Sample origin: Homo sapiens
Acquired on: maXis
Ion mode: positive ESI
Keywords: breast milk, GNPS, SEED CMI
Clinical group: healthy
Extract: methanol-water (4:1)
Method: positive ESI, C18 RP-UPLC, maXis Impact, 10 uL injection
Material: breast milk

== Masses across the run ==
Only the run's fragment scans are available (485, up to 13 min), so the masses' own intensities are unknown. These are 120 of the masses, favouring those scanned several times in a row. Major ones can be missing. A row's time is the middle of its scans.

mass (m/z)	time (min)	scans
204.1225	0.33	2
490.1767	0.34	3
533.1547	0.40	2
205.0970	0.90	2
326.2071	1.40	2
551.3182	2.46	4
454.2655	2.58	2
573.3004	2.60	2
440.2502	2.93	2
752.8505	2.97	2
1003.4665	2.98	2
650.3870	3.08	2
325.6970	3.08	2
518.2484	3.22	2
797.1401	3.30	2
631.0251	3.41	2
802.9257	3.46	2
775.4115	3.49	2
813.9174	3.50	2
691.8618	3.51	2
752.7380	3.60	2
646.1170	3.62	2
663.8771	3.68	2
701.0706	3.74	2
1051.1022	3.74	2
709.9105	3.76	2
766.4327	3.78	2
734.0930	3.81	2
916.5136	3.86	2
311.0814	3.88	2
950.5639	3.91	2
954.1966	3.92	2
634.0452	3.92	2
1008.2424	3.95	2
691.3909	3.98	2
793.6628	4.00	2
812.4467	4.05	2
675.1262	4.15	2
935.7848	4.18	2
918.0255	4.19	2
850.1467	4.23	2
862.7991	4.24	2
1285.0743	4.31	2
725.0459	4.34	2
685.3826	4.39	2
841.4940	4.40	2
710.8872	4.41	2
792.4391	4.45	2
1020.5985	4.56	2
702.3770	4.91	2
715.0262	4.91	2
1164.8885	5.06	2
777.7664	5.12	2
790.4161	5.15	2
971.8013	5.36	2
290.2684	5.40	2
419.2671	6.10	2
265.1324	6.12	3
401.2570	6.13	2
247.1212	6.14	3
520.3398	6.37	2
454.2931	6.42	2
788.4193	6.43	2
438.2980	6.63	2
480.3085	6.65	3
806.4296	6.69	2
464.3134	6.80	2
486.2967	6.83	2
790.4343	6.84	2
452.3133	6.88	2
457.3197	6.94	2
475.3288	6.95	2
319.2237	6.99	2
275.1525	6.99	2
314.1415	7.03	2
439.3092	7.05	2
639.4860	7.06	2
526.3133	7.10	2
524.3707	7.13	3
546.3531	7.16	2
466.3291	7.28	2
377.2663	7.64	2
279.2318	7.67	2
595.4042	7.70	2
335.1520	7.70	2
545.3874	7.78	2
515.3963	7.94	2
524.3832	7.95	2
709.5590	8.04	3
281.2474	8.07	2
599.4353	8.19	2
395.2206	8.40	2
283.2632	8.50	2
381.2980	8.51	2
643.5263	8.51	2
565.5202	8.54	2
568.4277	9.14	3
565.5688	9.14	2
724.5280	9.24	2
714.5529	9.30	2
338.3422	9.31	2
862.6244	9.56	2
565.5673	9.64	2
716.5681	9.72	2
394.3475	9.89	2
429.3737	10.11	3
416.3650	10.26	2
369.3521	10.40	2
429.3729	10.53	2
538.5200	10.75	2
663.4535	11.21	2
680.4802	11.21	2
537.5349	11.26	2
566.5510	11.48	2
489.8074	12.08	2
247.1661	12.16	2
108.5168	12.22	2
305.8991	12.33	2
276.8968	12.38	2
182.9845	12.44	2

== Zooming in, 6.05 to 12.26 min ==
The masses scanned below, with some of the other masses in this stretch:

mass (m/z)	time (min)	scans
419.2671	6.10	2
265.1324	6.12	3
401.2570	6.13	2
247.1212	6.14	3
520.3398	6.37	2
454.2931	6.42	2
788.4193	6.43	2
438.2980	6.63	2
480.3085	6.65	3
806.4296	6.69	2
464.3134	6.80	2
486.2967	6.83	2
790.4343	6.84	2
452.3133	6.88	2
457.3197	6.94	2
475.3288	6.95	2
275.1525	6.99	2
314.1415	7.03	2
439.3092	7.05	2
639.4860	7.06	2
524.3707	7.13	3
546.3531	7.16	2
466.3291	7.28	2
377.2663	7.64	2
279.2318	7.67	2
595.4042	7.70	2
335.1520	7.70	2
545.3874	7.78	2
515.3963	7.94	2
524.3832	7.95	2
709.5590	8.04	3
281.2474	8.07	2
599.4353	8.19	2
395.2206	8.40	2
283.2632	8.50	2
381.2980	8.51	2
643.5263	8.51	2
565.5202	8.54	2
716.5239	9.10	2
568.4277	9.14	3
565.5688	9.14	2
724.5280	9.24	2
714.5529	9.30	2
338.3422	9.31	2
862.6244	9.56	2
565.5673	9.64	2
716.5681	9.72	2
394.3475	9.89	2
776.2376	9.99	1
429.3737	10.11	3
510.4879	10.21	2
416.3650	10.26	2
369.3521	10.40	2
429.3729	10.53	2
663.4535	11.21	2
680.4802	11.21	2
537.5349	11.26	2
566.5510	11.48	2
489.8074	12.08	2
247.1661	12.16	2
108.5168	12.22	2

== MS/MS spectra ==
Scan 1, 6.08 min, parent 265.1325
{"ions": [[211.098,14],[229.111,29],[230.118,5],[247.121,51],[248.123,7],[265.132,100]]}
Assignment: Tentative composition C17H17N2O+. A better scan would help confirm this. Confidence 0.77.
Fragment ions: 211.098 C14H13NO+• | 247.121 C17H15N2+ loss of H2O | 265.132 C17H17N2O+ (precursor)

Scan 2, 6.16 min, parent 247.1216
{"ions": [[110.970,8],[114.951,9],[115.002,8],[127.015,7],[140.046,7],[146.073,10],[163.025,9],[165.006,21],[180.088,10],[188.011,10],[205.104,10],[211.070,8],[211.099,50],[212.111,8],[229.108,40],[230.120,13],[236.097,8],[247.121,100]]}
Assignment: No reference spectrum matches. No confident formula. Losses from the precursor: 2 H2O to 211.099.

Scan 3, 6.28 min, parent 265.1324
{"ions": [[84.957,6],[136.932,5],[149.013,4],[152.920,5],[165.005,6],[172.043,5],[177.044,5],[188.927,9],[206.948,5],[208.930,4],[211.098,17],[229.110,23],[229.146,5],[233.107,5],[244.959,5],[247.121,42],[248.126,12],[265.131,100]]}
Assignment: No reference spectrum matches. No confident formula. Losses from the precursor: H2O to 247.121, 2 H2O to 229.110.

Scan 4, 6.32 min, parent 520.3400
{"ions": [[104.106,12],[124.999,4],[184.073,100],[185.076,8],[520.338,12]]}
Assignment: Fragments are those of a lysophosphatidylcholine. Mass fits LPC 18:2, C26H50NO7P, as [M+H]+.
Fragment ions: 104.106 C5H14NO+ | 124.999 C2H6O4P+ | 184.073 C5H15NO4P+ | 520.338 C26H51NO7P+ (precursor)

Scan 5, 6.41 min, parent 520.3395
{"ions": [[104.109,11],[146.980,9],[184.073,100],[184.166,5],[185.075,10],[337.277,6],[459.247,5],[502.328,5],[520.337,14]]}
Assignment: Tentatively the lipid LPC 18:2 (C26H50NO7P, [M+H]+). Confidence 0.52.
Fragment ions: 184.073 C5H15NO4P+ | 502.328 C26H49NO6P+ loss of H2O | 520.337 C26H51NO7P+ (precursor)

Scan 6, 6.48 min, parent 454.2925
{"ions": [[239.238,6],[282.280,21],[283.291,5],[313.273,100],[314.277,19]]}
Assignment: Lipid: LPE 16:0 (C21H44NO7P, [M+H]+).
Fragment ions: 313.273 C19H37O3+ loss of C2H8NO4P

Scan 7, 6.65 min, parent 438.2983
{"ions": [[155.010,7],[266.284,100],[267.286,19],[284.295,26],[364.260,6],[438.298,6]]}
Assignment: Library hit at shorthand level: LPE O-16:1 | C21H44NO6P | [M+H]+. Belongs to ether lysophosphatidylethanolamine.
Fragment ions: 155.010 C3H8O5P+ | 266.284 C18H36N+ loss of C3H9O6P | 284.295 C18H38NO+ loss of C3H7O5P | 364.260 C18H39NO4P+ loss of C3H6O2 | 438.298 C21H45NO6P+ (precursor)

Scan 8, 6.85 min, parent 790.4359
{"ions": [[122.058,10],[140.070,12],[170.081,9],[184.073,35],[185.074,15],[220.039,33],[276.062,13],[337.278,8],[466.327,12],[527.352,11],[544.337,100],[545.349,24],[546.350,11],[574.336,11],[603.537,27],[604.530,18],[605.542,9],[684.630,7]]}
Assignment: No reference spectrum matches. No confident formula. Losses from the precursor: C12H20O10 to 466.327.

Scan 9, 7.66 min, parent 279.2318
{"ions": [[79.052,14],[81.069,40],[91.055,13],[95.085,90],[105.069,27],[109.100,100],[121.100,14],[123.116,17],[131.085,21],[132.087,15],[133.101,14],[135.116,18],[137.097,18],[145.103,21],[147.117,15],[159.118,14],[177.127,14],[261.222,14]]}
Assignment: The ion is C18H31O2+. A better scan would help confirm this.

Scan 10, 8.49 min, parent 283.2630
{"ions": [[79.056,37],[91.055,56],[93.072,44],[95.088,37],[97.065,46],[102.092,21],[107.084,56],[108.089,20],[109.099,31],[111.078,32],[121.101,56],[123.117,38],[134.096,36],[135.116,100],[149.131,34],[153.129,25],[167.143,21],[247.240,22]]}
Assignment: The ion is C18H35O2+. A better scan would help confirm this. Much of the strong signal is not assigned to this ion.

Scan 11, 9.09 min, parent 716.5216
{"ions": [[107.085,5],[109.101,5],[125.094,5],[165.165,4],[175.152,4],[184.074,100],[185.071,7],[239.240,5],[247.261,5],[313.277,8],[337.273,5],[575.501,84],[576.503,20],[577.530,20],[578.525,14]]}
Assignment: The ion is C39H75NO8P+.

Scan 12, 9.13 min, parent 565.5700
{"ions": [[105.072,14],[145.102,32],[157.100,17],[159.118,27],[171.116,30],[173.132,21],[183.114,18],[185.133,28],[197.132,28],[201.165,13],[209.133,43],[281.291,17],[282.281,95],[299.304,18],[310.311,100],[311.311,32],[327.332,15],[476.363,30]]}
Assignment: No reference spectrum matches. No confident formula. Small ions: 173.132 C13H17+, 171.116 C13H15+, 157.100 C12H13+.

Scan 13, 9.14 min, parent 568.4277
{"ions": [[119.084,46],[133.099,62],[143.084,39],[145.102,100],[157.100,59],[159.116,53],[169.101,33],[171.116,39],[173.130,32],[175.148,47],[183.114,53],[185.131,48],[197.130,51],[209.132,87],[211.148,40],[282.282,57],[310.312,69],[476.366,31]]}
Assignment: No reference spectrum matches. No confident formula. Small ions: 171.116 C13H15+, 169.101 C13H13+, 159.116 C12H15+.

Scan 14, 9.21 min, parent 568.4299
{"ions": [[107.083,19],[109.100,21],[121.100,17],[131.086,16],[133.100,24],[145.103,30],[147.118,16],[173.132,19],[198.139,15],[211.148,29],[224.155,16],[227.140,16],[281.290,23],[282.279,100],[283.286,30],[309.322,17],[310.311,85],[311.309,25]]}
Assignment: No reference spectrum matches. No confident formula. Small ions: 173.132 C13H17+, 133.100 C10H13+, 121.100 C9H13+.

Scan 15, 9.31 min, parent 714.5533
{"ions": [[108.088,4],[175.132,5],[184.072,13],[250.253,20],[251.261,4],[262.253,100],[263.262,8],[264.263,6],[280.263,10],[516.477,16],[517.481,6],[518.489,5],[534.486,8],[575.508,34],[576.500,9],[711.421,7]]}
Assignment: Tentatively the lipid HexCer 34:2;O3 (C40H75NO9, [M+H]+). Confidence 0.51.
Fragment ions: 175.132 C9H19O3+ | 250.253 C17H32N+ | 262.253 C18H32N+ | 280.263 C18H34NO+ | 516.477 C34H62NO2+ loss of C6H14O7 | 534.486 C34H64NO3+ loss of C6H12O6 | 576.500 C36H66NO4+ loss of C4H10O5

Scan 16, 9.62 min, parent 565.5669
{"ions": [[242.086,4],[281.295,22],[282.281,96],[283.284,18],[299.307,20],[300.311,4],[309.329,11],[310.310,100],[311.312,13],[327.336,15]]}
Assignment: Tentative composition C36H73N2O2+. This spectrum alone may not be enough to confirm it.

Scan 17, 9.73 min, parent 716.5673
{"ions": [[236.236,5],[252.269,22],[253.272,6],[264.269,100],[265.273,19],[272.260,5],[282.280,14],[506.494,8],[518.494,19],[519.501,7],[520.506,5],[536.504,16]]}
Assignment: Likely the lipid HexCer 34:1;O3 (C40H77NO9, [M+H]+). Confidence 0.71.
Fragment ions: 236.236 C16H30N+ | 252.269 C17H34N+ | 264.269 C18H34N+ | 506.494 C33H64NO2+ | 518.494 C34H64NO2+ loss of C6H14O7 | 520.506 C34H66NO2+ loss of C6H12O7 | 536.504 C34H66NO3+ loss of C6H12O6

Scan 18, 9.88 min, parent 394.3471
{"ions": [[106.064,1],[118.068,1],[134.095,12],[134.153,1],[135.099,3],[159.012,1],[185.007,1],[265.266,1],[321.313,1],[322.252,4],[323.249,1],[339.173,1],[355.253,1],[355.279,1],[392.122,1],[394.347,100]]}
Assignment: Likely DODPA, CC(C)(C)CC(C)(C)c1ccc(Nc2ccc(C(C)(C)CC(C)(C)C)cc2)cc1 or a close isomer (C28H43N, [M+H]+). Confidence 0.70.
Fragment ions: 106.064 C7H8N+ | 134.095 C9H12N+ | 322.252 C23H32N+ loss of C5H12 | 394.347 C28H44N+ (precursor)
Structure candidates for C28H43N [M+H]+, most likely first: DODPA, CC(C)(C)CC(C)(C)c1ccc(Nc2ccc(C(C)(C)CC(C)(C)C)cc2)cc1, p=0.46 | CC(CCc1ccccn1)C1CCC2C3CCC4CCCCC4(C)C3CCC12C (in silico), p=0.03 | other, p=0.51

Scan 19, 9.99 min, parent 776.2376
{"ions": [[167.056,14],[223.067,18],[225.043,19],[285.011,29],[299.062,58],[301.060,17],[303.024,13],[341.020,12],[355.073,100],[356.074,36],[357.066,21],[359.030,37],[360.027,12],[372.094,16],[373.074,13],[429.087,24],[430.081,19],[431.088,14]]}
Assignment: Reads as siloxane background ion. A better scan would help confirm this. Confidence 0.93.

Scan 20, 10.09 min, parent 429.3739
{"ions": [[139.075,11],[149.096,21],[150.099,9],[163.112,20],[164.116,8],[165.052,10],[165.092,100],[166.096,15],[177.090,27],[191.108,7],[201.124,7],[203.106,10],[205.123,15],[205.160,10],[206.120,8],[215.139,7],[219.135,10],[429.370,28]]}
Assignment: Tentative composition C29H49O2+.

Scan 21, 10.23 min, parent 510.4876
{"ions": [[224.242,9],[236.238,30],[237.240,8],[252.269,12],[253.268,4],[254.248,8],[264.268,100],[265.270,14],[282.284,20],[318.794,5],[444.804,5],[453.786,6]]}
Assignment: Ion C32H64NO3+, likely [M+H]+ of C32H63NO3; structure open. Confidence 0.80. Likely class: Sphingolipids. A better scan would help confirm this.
Fragment ions: 252.269 C17H34N+ | 254.248 C16H32NO+ | 264.268 C18H34N+

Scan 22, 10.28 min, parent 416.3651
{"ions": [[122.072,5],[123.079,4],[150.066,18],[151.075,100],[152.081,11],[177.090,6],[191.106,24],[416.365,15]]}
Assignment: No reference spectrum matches. Tentative formulas, best first: C24H51NO2P+, score 0.13. Small ions: 152.081 C7H10N3O+.

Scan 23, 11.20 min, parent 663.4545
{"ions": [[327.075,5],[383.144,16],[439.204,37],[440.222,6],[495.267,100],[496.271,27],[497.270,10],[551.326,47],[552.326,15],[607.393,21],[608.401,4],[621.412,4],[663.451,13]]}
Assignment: Neutral formula C42H63O4P ([M+H]+); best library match Tris(2,4-di-tert-butylphenyl)phosphate, SMILES CC(C)(C)c1ccc(OP(=O)(Oc2ccc(C(C)(C)C)cc2C(C)(C)C)Oc2ccc(C(C)(C)C)cc2C(C)(C)C)c(C(C)(C)C)c1. Belongs to Organic acids and derivatives / Organic phosphoric acids and derivatives.
Fragment ions: 439.204 C26H32O4P+ | 551.326 C34H48O4P+ loss of C8H16 | 663.451 C42H64O4P+ (precursor)

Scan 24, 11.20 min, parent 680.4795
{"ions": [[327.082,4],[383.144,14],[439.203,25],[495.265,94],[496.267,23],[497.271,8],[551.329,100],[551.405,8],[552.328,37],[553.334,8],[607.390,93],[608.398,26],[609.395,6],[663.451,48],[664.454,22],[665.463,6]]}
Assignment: Elutes with scan 23, and together they fit one molecule, C42H63O4P, as [M+H]+ there and [M+NH4]+ here. [M+NH4]+ of C42H63O4P, probably Tris(2,4-di-tert-butylphenyl)phosphate, CC(C)(C)c1ccc(OP(=O)(Oc2ccc(C(C)(C)C)cc2C(C)(C)C)Oc2ccc(C(C)(C)C)cc2C(C)(C)C)c(C(C)(C)C)c1. Confidence 0.80. Likely class: Organic phosphoric acids and derivatives.
Fragment ions: 439.203 C26H32O4P+ | 495.265 C30H40O4P+ loss of C12H27N | 551.329 C34H48O4P+ loss of C8H19N | 607.390 C38H56O4P+ loss of C4H11N | 608.398 C38H57O4P+• | 663.451 C42H64O4P+ loss of NH3
Structure candidates for C42H63O4P [M+NH4]+, most likely first: Tris(2,4-di-tert-butylphenyl)phosphate, CC(C)(C)c1ccc(OP(=O)(Oc2ccc(C(C)(C)C)cc2C(C)(C)C)Oc2ccc(C(C)(C)C)cc2C(C)(C)C)c(C(C)(C)C)c1, p=0.80 | other, p=0.20

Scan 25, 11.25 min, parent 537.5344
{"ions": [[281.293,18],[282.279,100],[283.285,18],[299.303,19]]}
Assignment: Tentatively N-[2-(hexadecanoylamino)ethyl]hexadecanamide, CCCCCCCCCCCCCCCC(=O)NCCNC(=O)CCCCCCCCCCCCCCC or a related isomer (C34H68N2O2, [M+H]+). Confidence 0.68. Likely class: Fatty Acyls.
Fragment ions: 281.293 C18H37N2+ | 282.279 C18H36NO+

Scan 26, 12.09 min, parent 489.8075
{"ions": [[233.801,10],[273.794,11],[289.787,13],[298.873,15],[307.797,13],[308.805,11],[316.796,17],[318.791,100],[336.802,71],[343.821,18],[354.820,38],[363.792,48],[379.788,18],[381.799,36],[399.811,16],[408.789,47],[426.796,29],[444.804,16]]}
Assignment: Reads as inorganic or metal-containing ion. Confidence 0.80.

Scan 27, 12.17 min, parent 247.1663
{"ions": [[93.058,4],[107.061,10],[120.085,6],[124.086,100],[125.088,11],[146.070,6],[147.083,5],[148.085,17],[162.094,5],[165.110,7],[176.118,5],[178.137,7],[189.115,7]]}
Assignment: The ion is C12H19N6+. A better scan would help confirm this. Confidence 0.96.
Fragment ions: 107.061 C6H7N2+ loss of C6H12N4 | 124.086 C6H10N3+ loss of C6H9N3 | 176.118 C10H14N3+ loss of C2H5N3

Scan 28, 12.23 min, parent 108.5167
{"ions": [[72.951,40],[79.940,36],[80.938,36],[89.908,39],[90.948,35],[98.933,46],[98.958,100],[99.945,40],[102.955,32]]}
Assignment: Reads as inorganic or metal-containing ion. A better scan would help confirm this. Confidence 0.75.

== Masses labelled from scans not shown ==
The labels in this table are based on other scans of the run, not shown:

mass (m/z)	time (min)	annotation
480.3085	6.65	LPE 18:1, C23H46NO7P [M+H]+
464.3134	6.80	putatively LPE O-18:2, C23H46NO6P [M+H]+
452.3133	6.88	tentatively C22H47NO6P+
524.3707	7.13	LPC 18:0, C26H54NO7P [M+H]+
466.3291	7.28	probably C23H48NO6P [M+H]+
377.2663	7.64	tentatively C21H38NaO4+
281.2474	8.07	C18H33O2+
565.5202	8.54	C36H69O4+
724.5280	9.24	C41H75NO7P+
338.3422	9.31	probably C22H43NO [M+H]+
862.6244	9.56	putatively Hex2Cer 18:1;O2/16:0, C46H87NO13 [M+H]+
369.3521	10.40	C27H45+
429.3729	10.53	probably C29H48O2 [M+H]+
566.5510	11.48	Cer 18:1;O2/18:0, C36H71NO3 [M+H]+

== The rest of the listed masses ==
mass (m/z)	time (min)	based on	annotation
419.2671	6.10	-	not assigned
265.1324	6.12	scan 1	tentatively C17H17N2O+
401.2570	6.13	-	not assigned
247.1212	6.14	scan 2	not assigned
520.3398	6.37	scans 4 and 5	LPC 18:2, C26H50NO7P [M+H]+
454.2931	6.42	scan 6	LPE 16:0, C21H44NO7P [M+H]+
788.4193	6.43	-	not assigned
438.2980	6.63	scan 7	putatively LPE O-16:1, C21H44NO6P [M+H]+
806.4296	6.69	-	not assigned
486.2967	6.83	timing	probably [M+Na]+ of the molecule that gives 464.3134 (putatively LPE O-18:2)
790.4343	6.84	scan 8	not assigned
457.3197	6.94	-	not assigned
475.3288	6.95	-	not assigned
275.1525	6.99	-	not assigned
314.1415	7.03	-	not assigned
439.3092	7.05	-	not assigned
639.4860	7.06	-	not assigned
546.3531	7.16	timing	probably [M+Na]+ of the molecule that gives 524.3707 (LPC 18:0)
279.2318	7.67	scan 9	probably C18H31O2+
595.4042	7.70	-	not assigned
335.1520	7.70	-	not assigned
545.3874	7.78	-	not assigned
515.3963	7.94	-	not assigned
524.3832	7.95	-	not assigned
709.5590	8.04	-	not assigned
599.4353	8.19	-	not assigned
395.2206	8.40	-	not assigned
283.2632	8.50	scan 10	probably C18H35O2+ (the spectrum may be mixed)
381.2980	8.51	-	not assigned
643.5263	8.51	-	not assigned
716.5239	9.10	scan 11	probably C39H75NO8P+
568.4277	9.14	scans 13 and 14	not assigned
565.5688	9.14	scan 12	not assigned
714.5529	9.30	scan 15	tentatively HexCer 34:2;O3, C40H75NO9 [M+H]+
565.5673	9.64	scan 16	tentatively C36H73N2O2+
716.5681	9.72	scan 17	likely HexCer 34:1;O3, C40H77NO9 [M+H]+
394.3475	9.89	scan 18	likely DODPA or an isomer, C28H43N [M+H]+, usually a lab contaminant
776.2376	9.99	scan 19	probably a siloxane background ion
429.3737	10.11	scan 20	tentatively C29H49O2+
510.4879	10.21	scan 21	probably C32H63NO3 [M+H]+
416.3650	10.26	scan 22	not assigned
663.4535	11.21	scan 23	putatively Tris(2,4-di-tert-butylphenyl)phosphate, C42H63O4P [M+H]+, usually a lab contaminant
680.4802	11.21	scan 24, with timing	probably [M+NH4]+ of the molecule that gives 663.4535 (putatively Tris(2,4-di-tert-butylphenyl)phosphate), usually a lab contaminant
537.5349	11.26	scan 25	tentatively N-[2-(hexadecanoylamino)ethyl]hexadecanamide or an isomer, C34H68N2O2 [M+H]+, usually a lab contaminant
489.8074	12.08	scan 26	probably an inorganic or metal-containing ion
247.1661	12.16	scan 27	probably C12H19N6+
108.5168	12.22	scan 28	probably an inorganic or metal-containing ion

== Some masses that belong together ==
- At 6.80 min, 2 masses probably come from one molecule, putatively LPE O-18:2 (C23H46NO6P): 464.3134 [M+H]+ and 486.2967 [M+Na]+.
- At 7.13 min, 2 masses probably come from one molecule, LPC 18:0 (C26H54NO7P): 524.3707 [M+H]+ and 546.3531 [M+Na]+.
- At 11.21 min, 2 masses probably come from one molecule, putatively Tris(2,4-di-tert-butylphenyl)phosphate (C42H63O4P), usually a lab contaminant: 663.4535 [M+H]+ and 680.4802 [M+NH4]+.